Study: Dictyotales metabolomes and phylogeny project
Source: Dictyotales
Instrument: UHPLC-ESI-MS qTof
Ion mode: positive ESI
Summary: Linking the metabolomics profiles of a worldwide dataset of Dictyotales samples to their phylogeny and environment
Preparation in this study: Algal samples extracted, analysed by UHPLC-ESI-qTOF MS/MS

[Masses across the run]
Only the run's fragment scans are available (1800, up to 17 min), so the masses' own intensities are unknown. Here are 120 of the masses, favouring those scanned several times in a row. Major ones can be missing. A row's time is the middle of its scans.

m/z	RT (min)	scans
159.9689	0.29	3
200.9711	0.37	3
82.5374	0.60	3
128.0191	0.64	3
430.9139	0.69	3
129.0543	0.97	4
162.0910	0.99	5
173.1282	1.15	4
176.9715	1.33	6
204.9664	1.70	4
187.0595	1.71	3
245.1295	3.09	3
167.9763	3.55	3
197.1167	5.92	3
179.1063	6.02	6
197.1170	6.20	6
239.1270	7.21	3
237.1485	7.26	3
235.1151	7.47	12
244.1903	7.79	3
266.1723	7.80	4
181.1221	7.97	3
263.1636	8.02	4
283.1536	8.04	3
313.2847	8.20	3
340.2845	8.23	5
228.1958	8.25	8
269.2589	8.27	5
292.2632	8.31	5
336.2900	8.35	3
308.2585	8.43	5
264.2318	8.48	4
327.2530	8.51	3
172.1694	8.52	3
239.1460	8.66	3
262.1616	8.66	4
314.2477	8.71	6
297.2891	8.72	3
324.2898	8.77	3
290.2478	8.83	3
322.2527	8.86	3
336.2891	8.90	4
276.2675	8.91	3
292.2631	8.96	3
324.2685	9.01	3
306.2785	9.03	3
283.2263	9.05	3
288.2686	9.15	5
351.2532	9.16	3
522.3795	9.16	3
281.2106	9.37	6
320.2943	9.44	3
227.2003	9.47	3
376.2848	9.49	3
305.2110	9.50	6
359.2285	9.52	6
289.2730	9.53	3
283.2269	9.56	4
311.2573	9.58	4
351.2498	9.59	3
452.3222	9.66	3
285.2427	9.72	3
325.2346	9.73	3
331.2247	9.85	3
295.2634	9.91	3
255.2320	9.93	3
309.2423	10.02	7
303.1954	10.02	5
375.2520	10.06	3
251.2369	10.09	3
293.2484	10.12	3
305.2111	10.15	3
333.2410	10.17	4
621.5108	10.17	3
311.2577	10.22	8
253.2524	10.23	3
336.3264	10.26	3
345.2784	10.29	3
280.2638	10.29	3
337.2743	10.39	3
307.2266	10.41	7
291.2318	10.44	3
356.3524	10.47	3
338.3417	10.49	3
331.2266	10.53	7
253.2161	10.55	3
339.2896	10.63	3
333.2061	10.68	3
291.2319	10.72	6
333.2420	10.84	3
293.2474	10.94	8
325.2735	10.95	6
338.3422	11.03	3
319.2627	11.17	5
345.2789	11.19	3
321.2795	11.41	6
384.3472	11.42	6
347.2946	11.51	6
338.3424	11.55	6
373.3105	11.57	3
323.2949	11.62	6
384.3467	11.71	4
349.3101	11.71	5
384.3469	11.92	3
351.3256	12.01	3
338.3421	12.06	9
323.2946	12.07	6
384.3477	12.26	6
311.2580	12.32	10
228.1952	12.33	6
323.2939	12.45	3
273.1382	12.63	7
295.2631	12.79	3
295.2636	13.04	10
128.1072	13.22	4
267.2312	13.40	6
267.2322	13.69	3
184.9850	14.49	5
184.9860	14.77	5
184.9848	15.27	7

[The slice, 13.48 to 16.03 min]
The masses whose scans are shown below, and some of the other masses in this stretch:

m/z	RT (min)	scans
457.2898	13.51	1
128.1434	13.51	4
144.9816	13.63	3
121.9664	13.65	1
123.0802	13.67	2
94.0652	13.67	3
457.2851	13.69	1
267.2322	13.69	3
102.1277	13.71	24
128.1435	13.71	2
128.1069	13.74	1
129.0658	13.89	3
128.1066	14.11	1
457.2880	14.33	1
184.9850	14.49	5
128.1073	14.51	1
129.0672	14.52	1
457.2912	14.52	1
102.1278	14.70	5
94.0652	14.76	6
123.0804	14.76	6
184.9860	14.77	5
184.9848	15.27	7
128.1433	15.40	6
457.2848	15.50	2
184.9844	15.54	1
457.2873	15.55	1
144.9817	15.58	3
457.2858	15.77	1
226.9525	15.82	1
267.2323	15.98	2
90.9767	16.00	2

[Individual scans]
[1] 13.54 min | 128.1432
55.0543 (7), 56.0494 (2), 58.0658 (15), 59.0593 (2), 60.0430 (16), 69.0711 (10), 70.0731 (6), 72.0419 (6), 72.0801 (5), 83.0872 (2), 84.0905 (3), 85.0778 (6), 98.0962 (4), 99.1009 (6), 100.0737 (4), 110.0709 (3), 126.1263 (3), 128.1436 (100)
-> The ion is C8H18N+. This scan alone may not settle the call.

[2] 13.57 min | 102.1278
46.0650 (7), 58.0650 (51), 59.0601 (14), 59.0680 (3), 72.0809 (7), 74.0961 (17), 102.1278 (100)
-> [M+H]+ of C6H15N, probably Triethylamine, CCN(CC)CC.
Peak assignments:
102.1278: precursor
74.0961: C4H12N+
72.0809: C4H10N+
58.0650: C3H8N+
46.0650: C2H8N+
Possible structures for C6H15N [M+H]+ (probability):
Triethylamine, CCN(CC)CC 0.82
something else 0.18

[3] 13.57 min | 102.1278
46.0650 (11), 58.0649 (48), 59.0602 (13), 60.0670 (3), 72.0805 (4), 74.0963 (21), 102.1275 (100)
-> [M+H]+ of C6H15N, probably Triethylamine, CCN(CC)CC.
Peak assignments:
102.1275: precursor
74.0963: C4H12N+
72.0805: C4H10N+
58.0649: C3H8N+
46.0650: C2H8N+
Possible structures for C6H15N [M+H]+ (probability):
Triethylamine, CCN(CC)CC 0.82
something else 0.18

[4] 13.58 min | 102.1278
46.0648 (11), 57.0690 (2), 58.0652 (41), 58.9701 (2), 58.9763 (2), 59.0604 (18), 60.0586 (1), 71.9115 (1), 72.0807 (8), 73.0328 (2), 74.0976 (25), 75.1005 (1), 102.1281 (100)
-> Tentatively Triethylamine, CCN(CC)CC (C6H15N, [M+H]+). This scan alone may not settle the call.
Peak assignments:
102.1281: precursor
72.0807: C4H10N+
58.0652: C3H8N+
57.0690: C4H9+
46.0648: C2H8N+
Possible structures for C6H15N [M+H]+ (probability):
Triethylamine, CCN(CC)CC 0.56
hexylamine, CCCCCCN 0.03
something else 0.41

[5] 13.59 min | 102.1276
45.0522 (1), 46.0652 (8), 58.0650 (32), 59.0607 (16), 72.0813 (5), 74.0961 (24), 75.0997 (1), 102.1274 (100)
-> [M+H]+ of C6H15N, probably Triethylamine, CCN(CC)CC.
Peak assignments:
102.1274: precursor
74.0961: C4H12N+
72.0813: C4H10N+
58.0650: C3H8N+
46.0652: C2H8N+
Possible structures for C6H15N [M+H]+ (probability):
Triethylamine, CCN(CC)CC 0.82
something else 0.18

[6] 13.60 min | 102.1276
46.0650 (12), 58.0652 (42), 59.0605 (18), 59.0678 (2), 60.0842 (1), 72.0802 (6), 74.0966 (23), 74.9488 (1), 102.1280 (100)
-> [M+H]+ of C6H15N, probably Triethylamine, CCN(CC)CC.
Peak assignments:
102.1280: precursor
74.0966: C4H12N+
72.0802: C4H10N+
58.0652: C3H8N+
46.0650: C2H8N+
Possible structures for C6H15N [M+H]+ (probability):
Triethylamine, CCN(CC)CC 0.82
something else 0.18

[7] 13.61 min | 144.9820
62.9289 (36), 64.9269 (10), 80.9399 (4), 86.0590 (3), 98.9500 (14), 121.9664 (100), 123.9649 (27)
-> Likely inorganic or metal-containing ion.

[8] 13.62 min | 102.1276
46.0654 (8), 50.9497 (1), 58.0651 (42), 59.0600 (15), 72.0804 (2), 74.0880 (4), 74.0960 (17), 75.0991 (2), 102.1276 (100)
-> [M+H]+ of C6H15N, probably Triethylamine, CCN(CC)CC.
Peak assignments:
102.1276: precursor
74.0960: C4H12N+
72.0804: C4H10N+
58.0651: C3H8N+
46.0654: C2H8N+
Possible structures for C6H15N [M+H]+ (probability):
Triethylamine, CCN(CC)CC 0.82
something else 0.18

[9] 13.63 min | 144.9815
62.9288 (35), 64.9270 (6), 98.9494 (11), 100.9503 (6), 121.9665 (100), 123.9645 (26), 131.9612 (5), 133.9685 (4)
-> Likely inorganic or metal-containing ion.

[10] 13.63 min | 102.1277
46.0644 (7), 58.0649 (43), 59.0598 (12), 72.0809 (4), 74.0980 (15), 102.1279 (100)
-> [M+H]+ of C6H15N, probably Triethylamine, CCN(CC)CC.
Peak assignments:
102.1279: precursor
72.0809: C4H10N+
58.0649: C3H8N+
46.0644: C2H8N+
Possible structures for C6H15N [M+H]+ (probability):
Triethylamine, CCN(CC)CC 0.82
something else 0.18

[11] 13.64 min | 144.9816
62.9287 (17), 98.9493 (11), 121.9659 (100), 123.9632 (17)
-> Likely inorganic or metal-containing ion.

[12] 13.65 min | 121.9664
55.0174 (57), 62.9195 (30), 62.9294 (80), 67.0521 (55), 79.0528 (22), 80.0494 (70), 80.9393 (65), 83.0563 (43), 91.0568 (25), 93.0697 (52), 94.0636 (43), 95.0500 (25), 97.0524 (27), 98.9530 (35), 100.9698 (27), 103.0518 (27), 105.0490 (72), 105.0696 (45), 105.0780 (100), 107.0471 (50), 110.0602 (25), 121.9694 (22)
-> No formula scored well. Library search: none.

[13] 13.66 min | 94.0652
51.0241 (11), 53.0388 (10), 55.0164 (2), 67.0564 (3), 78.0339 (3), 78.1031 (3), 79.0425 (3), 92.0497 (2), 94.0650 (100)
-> The ion is C6H8N+. This scan alone may not settle the call.

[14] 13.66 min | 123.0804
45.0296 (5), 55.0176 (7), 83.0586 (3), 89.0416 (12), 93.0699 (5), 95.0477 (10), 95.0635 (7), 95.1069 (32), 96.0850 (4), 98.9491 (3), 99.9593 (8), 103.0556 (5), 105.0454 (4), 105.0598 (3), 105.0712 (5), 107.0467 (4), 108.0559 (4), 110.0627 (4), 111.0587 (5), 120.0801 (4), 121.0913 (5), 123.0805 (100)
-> Neutral losses: H2O to 105.0712, CH2O to 93.0699, C5H8 to 55.0176. By mass alone: 93.0699 C7H9+, 55.0176 C3H3O+. No formula scored well. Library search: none.

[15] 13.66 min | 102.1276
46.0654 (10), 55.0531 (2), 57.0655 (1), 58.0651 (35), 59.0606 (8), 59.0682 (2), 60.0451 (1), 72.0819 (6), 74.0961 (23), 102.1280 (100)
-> [M+H]+ of C6H15N, probably Triethylamine, CCN(CC)CC.
Peak assignments:
102.1280: precursor
74.0961: C4H12N+
58.0651: C3H8N+
46.0654: C2H8N+
Possible structures for C6H15N [M+H]+ (probability):
Triethylamine, CCN(CC)CC 0.82
something else 0.18

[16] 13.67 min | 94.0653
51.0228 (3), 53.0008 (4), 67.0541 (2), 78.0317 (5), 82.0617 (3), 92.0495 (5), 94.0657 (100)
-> The ion is C6H8N+.

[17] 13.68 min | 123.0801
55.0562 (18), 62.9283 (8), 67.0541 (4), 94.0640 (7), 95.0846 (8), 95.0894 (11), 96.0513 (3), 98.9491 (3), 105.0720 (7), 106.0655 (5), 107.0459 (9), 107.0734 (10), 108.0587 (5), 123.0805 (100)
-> Best ion formula, uncertain: C8H11O+.

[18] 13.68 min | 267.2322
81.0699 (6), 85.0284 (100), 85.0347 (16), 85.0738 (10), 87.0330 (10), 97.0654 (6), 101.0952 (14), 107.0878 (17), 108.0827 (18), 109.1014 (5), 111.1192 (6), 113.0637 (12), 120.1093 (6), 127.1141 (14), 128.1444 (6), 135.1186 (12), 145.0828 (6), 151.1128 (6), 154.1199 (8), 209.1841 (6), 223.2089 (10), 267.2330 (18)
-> Best ion formula, uncertain: C17H31O2+.
Peak assignments:
267.2330: precursor
109.1014: C8H13+
101.0952: C6H13O+
97.0654: C6H9O+
85.0284: C4H5O2+
81.0699: C6H9+
Possible structures for C17H30O2 [M+H]+ (probability):
Hydroprene, CCOC(=O)C=C(C)C=CCC(C)CCCC(C)C 0.50
something else 0.50

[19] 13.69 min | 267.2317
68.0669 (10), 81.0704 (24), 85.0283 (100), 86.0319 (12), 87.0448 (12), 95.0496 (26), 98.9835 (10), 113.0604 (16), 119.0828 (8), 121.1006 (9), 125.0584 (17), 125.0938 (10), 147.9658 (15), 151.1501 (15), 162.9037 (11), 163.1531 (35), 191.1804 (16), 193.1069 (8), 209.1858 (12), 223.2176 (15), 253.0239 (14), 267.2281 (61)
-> By mass alone: 121.1006 C9H13+, 113.0604 C6H9O2+, 95.0496 C6H7O+, 87.0448 C4H7O2+, 85.0283 C4H5O2+, 81.0704 C6H9+. No formula scored well. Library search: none.

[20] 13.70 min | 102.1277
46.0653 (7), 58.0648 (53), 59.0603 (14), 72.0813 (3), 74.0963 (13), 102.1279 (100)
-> [M+H]+ of C6H15N, probably Triethylamine, CCN(CC)CC. Likely class: Organonitrogen compounds.
Peak assignments:
102.1279: precursor
74.0963: C4H12N+
72.0813: C4H10N+
58.0648: C3H8N+
46.0653: C2H8N+
Possible structures for C6H15N [M+H]+ (probability):
Triethylamine, CCN(CC)CC 0.82
something else 0.18

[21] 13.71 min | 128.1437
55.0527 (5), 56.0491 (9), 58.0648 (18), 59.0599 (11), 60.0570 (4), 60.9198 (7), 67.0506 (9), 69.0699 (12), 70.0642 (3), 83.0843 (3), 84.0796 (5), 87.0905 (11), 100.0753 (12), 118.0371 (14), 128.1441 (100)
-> Best ion formula, uncertain: C8H18N+.

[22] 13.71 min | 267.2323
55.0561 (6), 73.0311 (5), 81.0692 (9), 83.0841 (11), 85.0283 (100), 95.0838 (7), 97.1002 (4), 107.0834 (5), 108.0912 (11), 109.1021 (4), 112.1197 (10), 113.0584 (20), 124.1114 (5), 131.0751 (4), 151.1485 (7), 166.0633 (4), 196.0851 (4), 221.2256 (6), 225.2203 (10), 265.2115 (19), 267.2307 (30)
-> Likely formula C17H30O2 ([M+H]+, ion C17H31O2+). This scan alone may not settle the call.
Peak assignments:
267.2307: precursor
225.2203: C15H29O+
221.2256: C16H29+
151.1485: C11H19+
109.1021: C8H13+
97.1002: C7H13+
85.0283: C4H5O2+
81.0692: C6H9+
Possible structures for C17H30O2 [M+H]+ (probability):
Hydroprene, CCOC(=O)C=C(C)C=CCC(C)CCCC(C)C 0.36
[(2E)-3,7-dimethylocta-2,6-dienyl] heptanoate, CCCCCCC(=O)OCC=C(C)CCC=C(C)C 0.03
something else 0.61

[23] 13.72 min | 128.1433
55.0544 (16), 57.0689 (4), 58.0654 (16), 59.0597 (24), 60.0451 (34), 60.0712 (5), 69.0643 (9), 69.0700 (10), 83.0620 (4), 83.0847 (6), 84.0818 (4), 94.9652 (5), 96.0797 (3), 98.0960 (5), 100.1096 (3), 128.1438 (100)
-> Likely formula C8H17N ([M+H]+, ion C8H18N+).

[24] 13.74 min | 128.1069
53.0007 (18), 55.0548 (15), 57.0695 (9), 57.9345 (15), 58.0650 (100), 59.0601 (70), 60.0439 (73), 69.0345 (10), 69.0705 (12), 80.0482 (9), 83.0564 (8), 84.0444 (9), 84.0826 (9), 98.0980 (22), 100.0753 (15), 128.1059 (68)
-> Likely formula C7H13NO ([M+H]+, ion C7H14NO+).
Peak assignments:
128.1059: precursor
100.0753: C5H10NO+
84.0444: C4H6NO+
69.0705: C5H9+
60.0439: C2H6NO+
58.0650: C3H8N+
57.0695: C4H9+
55.0548: C4H7+

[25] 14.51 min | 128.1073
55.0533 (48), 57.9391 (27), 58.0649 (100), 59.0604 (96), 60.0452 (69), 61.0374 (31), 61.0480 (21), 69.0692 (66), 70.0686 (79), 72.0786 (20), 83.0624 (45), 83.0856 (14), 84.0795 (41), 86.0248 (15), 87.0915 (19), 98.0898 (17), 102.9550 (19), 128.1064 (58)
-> Best ion formula, uncertain: C7H14NO+. This scan alone may not settle the call.

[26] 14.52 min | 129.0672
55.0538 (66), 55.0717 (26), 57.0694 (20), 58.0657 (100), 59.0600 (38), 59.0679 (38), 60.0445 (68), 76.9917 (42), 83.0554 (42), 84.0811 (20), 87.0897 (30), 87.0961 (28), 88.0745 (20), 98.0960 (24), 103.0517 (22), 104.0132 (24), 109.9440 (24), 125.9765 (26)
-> By mass alone: 60.0445 C2H6NO+, 59.0600 C2H7N2+, 58.0657 C3H8N+, 57.0694 C4H9+, 55.0538 C4H7+. No formula scored well. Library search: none.

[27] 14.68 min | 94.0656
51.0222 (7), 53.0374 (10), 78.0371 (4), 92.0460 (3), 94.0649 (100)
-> The ion is C6H8N+. This scan alone may not settle the call.

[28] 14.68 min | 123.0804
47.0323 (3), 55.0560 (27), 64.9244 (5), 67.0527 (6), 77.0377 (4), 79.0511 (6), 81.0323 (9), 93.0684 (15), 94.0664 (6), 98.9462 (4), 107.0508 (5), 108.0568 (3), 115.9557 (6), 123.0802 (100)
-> The ion is C8H11O+. This scan alone may not settle the call.

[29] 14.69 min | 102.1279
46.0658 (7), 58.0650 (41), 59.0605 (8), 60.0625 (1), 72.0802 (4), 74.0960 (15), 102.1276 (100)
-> [M+H]+ of C6H15N, probably Triethylamine, CCN(CC)CC.
Peak assignments:
102.1276: precursor
74.0960: C4H12N+
72.0802: C4H10N+
58.0650: C3H8N+
46.0658: C2H8N+
Possible structures for C6H15N [M+H]+ (probability):
Triethylamine, CCN(CC)CC 0.82
something else 0.18

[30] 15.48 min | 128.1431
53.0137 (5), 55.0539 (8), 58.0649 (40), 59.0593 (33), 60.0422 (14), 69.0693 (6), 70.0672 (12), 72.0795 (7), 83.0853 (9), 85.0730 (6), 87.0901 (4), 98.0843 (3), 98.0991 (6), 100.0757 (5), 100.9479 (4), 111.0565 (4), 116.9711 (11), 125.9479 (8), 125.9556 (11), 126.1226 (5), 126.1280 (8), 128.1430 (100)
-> The ion is C8H18N+. This scan alone may not settle the call.

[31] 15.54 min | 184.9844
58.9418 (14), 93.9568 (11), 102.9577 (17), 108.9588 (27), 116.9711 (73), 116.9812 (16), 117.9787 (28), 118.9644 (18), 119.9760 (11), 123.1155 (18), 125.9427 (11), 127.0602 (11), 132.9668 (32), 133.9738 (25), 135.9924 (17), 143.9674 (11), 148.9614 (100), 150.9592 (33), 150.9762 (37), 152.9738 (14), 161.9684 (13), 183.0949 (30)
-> Likely inorganic or metal-containing ion. This scan alone may not settle the call.

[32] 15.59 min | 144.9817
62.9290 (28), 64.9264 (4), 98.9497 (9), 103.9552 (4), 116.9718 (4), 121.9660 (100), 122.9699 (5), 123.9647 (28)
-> Likely inorganic or metal-containing ion.

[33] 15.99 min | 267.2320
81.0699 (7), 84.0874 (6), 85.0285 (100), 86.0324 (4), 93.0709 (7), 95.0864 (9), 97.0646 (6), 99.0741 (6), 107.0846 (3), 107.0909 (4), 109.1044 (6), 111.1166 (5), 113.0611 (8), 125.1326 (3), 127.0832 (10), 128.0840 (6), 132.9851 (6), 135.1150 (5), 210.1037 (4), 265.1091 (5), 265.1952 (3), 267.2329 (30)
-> Best ion formula, uncertain: C17H31O2+.
Peak assignments:
267.2329: precursor
111.1166: C8H15+
97.0646: C6H9O+
95.0864: C7H11+
85.0285: C4H5O2+
81.0699: C6H9+
Possible structures for C17H30O2 [M+H]+ (probability):
Hydroprene, CCOC(=O)C=C(C)C=CCC(C)CCCC(C)C 0.20
something else 0.80

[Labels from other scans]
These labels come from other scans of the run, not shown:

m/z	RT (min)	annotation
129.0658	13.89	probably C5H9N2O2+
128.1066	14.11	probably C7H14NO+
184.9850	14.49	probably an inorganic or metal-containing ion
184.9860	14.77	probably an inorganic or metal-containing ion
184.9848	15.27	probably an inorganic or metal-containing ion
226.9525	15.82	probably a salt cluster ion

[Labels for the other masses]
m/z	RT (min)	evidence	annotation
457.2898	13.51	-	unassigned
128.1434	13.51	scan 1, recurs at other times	probably C8H18N+ (perhaps background, or a peak's tail)
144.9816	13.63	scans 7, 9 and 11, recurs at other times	probably an inorganic or metal-containing ion (perhaps background, or a peak's tail)
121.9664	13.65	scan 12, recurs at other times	unassigned (perhaps background, or a peak's tail)
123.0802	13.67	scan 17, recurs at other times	tentatively C8H11O+ (perhaps background, or a peak's tail)
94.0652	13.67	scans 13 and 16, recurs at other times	probably C6H8N+ (perhaps background, or a peak's tail)
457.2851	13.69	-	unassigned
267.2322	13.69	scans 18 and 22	probably C17H30O2 [M+H]+
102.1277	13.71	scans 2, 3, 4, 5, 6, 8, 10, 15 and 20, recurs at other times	likely Triethylamine, C6H15N [M+H]+, usually a lab contaminant (perhaps background, or a peak's tail)
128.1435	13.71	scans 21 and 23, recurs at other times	probably C8H17N [M+H]+ (perhaps background, or a peak's tail)
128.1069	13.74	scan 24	probably C7H13NO [M+H]+
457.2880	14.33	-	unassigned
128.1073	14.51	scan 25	tentatively C7H14NO+
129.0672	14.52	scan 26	unassigned
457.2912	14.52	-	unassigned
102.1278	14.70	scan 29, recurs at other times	likely Triethylamine, C6H15N [M+H]+, usually a lab contaminant (perhaps background, or a peak's tail)
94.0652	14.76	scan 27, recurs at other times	probably C6H8N+ (perhaps background, or a peak's tail)
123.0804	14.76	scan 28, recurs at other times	probably C8H11O+ (perhaps background, or a peak's tail)
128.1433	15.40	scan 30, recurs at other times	probably C8H18N+ (perhaps background, or a peak's tail)
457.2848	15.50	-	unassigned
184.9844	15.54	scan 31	probably an inorganic or metal-containing ion
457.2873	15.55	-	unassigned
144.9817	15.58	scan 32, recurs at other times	probably an inorganic or metal-containing ion (perhaps background, or a peak's tail)
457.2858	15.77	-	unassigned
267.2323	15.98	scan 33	tentatively C17H31O2+
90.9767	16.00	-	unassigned